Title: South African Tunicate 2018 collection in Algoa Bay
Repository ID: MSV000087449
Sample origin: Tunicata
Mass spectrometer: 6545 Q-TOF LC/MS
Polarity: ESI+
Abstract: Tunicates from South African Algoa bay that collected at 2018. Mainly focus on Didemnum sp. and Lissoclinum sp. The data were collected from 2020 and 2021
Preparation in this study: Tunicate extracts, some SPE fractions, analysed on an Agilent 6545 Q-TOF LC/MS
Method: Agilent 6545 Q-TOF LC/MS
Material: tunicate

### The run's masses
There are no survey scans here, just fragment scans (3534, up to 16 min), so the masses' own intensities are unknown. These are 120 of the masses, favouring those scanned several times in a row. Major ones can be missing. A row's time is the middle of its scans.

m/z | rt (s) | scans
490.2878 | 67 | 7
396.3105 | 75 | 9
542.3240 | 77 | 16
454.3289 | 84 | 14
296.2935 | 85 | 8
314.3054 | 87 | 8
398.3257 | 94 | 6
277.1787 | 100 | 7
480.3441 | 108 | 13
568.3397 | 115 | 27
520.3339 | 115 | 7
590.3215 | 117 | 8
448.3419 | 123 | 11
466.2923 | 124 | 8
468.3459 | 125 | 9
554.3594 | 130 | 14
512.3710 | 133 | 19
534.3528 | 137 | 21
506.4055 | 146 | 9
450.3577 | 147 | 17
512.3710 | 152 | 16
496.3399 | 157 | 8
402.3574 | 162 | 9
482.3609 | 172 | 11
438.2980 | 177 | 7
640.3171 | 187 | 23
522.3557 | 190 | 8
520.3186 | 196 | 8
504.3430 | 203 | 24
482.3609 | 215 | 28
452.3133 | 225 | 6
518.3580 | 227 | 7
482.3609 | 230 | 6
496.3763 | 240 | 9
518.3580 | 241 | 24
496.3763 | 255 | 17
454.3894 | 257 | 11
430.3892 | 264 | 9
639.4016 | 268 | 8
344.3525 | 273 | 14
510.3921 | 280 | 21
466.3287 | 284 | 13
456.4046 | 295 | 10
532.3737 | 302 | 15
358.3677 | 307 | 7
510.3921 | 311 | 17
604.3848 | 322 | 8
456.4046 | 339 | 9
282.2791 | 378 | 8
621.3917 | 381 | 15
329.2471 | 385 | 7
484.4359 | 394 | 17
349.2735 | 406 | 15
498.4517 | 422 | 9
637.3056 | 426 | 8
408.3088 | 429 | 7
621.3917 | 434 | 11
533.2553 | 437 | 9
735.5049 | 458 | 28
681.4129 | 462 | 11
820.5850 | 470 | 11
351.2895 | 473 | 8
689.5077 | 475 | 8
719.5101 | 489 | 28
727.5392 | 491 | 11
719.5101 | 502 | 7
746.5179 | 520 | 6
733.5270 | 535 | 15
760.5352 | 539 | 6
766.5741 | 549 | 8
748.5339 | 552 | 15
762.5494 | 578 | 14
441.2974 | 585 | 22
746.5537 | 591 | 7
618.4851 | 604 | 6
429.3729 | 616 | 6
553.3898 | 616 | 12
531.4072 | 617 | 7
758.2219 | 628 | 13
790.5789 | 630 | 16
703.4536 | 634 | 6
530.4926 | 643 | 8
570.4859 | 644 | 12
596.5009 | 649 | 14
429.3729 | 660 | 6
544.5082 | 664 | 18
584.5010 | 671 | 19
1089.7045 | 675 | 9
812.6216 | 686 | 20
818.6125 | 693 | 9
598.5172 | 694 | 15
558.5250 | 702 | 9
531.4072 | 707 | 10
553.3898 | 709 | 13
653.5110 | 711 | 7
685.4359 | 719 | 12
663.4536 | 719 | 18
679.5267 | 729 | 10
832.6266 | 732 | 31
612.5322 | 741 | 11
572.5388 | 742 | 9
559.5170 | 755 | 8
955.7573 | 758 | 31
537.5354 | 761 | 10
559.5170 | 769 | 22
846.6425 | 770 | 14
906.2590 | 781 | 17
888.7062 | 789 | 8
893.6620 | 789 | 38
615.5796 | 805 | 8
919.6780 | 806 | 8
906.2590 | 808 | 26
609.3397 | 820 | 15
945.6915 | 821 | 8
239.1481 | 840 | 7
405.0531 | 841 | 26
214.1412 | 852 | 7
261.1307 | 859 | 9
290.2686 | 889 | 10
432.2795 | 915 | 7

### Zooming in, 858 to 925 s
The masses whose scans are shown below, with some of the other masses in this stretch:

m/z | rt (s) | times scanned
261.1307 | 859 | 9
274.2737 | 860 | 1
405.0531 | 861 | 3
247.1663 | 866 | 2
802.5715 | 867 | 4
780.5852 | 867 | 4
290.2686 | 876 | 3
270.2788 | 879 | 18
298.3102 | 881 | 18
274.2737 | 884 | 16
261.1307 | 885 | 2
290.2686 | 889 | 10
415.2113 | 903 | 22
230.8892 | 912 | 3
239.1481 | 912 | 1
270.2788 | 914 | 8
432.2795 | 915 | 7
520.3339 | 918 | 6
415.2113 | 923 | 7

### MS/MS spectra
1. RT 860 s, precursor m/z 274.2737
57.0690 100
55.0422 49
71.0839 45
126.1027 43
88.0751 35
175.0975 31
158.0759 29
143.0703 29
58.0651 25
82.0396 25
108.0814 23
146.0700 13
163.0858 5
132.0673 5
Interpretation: Ion formula C16H36NO2+; adduct and structure open. (p = 0.91).
Annotated peaks: 57.0690 C4H9+; 58.0651 C3H8N+; 88.0751 C4H10NO+

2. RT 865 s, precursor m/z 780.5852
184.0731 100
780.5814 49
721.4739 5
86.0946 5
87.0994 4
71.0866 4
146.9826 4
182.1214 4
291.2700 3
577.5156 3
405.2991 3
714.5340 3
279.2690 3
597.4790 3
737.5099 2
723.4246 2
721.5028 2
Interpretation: Tentative composition C45H83NO7P+.
Annotated peaks: 184.0731 C5H15NO4P+; 780.5814 precursor

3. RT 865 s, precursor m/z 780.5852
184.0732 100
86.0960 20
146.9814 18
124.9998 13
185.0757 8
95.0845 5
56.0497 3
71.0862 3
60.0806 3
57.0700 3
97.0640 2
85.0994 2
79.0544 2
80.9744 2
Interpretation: C45H83NO7P+; most likely C45H82NO7P as [M+H]+. No structure assigned. (p = 0.92).
Annotated peaks: 86.0960 C5H12N+; 95.0845 C7H11+; 124.9998 C2H6O4P+; 184.0732 C5H15NO4P+

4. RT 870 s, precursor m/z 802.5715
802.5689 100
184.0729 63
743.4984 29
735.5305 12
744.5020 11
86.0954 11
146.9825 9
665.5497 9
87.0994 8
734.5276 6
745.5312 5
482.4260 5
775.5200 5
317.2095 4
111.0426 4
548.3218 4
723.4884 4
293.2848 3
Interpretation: Tentative composition C45H82NNaO7P+. A better scan would help confirm this. (p = 0.69).
Annotated peaks: 86.0954 C5H12N+; 743.4984 C42H73NaO7P+ (C3H9N lost); 802.5689 precursor

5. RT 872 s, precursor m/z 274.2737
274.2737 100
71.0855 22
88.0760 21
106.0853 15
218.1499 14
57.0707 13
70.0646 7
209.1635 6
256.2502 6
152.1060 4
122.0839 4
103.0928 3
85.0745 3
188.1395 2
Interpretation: C16H36NO2+; most likely C16H35NO2 as [M+H]+. No structure assigned. (p = 0.95).
Annotated peaks: 57.0707 C4H9+; 70.0646 C4H8N+; 71.0855 C5H11+; 88.0760 C4H10NO+; 106.0853 C4H12NO2+; 274.2737 precursor
Structure candidates, most likely first: Lauryldiethanolamine, CCCCCCCCCCCCN(CCO)CCO as [M+H]+: 0.44; Palmitic acid, CCCCCCCCCCCCCCCC(=O)O as [M+NH4]+: 0.35; Methyl pentadecanoate, CCCCCCCCCCCCCCC(=O)OC as [M+NH4]+: 0.04; none of these: 0.17

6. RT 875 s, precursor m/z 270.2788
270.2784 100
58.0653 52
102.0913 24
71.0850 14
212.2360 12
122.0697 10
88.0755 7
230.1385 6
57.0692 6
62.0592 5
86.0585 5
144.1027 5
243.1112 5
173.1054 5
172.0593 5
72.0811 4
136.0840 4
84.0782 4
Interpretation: Ion formula C17H36NO+; adduct and structure open. (p = 0.93).
Annotated peaks: 57.0692 C4H9+; 58.0653 C3H8N+; 62.0592 C2H8NO+; 71.0850 C5H11+; 72.0811 C4H10N+; 88.0755 C4H10NO+; 102.0913 C5H12NO+; 212.2360 C14H30N+ (C3H6O lost); 270.2784 precursor

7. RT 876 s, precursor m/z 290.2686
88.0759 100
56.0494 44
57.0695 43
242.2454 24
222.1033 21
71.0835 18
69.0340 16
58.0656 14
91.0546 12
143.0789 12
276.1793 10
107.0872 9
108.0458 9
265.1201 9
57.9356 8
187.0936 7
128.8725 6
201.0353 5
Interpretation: Ion formula C16H36NO3+; adduct and structure open. (p = 0.93).
Annotated peaks: 56.0494 C3H6N+; 57.0695 C4H9+; 58.0656 C3H8N+; 69.0340 C4H5O+; 88.0759 C4H10NO+; 91.0546 C7H7+

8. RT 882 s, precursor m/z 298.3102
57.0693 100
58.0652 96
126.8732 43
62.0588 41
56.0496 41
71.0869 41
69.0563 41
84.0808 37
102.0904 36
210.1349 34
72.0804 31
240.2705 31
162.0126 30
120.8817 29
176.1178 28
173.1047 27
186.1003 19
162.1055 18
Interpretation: Ion formula C19H40NO+; adduct and structure open. (p = 0.98).
Annotated peaks: 56.0496 C3H6N+; 57.0693 C4H9+; 58.0652 C3H8N+; 72.0804 C4H10N+; 84.0808 C5H10N+; 102.0904 C5H12NO+

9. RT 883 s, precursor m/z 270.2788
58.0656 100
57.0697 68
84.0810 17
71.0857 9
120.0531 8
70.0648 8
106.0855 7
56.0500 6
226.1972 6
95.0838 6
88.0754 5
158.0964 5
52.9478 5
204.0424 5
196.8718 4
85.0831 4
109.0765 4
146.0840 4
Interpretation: Ion formula C17H36NO+; adduct and structure open. (p = 1.00).
Annotated peaks: 56.0500 C3H6N+; 57.0697 C4H9+; 58.0656 C3H8N+; 70.0648 C4H8N+; 71.0857 C5H11+; 84.0810 C5H10N+; 88.0754 C4H10NO+

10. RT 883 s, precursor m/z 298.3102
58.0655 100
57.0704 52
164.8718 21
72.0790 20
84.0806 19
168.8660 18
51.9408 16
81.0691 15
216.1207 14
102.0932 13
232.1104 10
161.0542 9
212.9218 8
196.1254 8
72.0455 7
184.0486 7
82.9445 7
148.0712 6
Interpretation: Ion formula C19H40NO+; adduct and structure open. (p = 0.99).
Annotated peaks: 57.0704 C4H9+; 58.0655 C3H8N+; 81.0691 C6H9+; 84.0806 C5H10N+

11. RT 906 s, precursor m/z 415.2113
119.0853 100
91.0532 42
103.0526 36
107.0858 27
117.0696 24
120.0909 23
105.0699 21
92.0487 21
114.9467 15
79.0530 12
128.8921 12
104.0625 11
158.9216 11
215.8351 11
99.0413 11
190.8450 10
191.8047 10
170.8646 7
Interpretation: Ion formula C24H31O6+; adduct and structure open. (p = 0.99).
Annotated peaks: 79.0530 C6H7+; 91.0532 C7H7+; 104.0625 C8H8+•; 105.0699 C8H9+; 107.0858 C8H11+; 117.0696 C9H9+; 119.0853 C9H11+
Structure candidates for C24H32O7 [M+H-H2O]+, most likely first: Schizandrin, COc1cc2c(c(OC)c1OC)-c1c(cc(OC)c(OC)c1OC)CC(C)(O)C(C)C2: 0.24; none of these: 0.76

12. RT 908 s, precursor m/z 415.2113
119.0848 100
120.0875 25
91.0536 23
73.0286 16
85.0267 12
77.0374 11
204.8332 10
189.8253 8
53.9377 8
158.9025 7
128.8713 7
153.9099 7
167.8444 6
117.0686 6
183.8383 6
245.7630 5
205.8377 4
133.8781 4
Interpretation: Ion formula C24H31O6+; adduct and structure open. (p = 0.92).
Annotated peaks: 73.0286 C3H5O2+; 77.0374 C6H5+; 91.0536 C7H7+; 117.0686 C9H9+; 119.0848 C9H11+

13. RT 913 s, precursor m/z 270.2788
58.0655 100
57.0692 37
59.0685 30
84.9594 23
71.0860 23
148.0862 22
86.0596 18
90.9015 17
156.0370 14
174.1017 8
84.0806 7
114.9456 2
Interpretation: Ion formula C17H36NO+; adduct and structure open. (p = 0.96).
Annotated peaks: 57.0692 C4H9+; 58.0655 C3H8N+; 71.0860 C5H11+; 84.0806 C5H10N+; 86.0596 C4H8NO+
Structure candidates for C17H35NO [M+H]+, most likely first: 4-tridecylmorpholine, CCCCCCCCCCCCCN1CCOCC1: 0.11; none of these: 0.89

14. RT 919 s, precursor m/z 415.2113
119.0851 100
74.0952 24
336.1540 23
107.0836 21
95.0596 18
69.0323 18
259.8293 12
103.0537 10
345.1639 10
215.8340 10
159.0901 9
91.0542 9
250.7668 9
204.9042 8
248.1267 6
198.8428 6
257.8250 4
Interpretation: Ion formula C24H31O6+; adduct and structure open. (p = 0.91).
Annotated peaks: 69.0323 C4H5O+; 91.0542 C7H7+; 103.0537 C8H7+; 119.0851 C9H11+; 336.1540 C18H24O6+•

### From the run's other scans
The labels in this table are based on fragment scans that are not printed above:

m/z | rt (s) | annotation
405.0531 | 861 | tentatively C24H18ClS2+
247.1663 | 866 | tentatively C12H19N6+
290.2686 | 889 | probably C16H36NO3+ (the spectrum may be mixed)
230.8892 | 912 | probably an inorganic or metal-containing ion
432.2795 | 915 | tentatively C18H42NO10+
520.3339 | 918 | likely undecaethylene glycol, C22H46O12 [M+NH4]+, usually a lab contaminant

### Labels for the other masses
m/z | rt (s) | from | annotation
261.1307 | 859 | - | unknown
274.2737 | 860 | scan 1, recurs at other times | C16H36NO2+ (perhaps background, or a peak's tail)
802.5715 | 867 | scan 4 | tentatively C45H82NNaO7P+
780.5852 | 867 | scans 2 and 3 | probably C45H82NO7P [M+H]+
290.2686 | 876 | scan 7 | C16H36NO3+
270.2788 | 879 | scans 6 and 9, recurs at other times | C17H36NO+ (perhaps background, or a peak's tail)
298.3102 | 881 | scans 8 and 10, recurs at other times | C19H40NO+ (perhaps background, or a peak's tail)
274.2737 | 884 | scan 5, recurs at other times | probably C16H35NO2 [M+H]+ (perhaps background, or a peak's tail)
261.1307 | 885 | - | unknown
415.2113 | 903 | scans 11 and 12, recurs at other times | C24H31O6+ (perhaps background, or a peak's tail)
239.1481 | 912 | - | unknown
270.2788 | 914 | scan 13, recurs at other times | C17H36NO+ (perhaps background, or a peak's tail)
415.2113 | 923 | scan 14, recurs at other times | C24H31O6+ (perhaps background, or a peak's tail)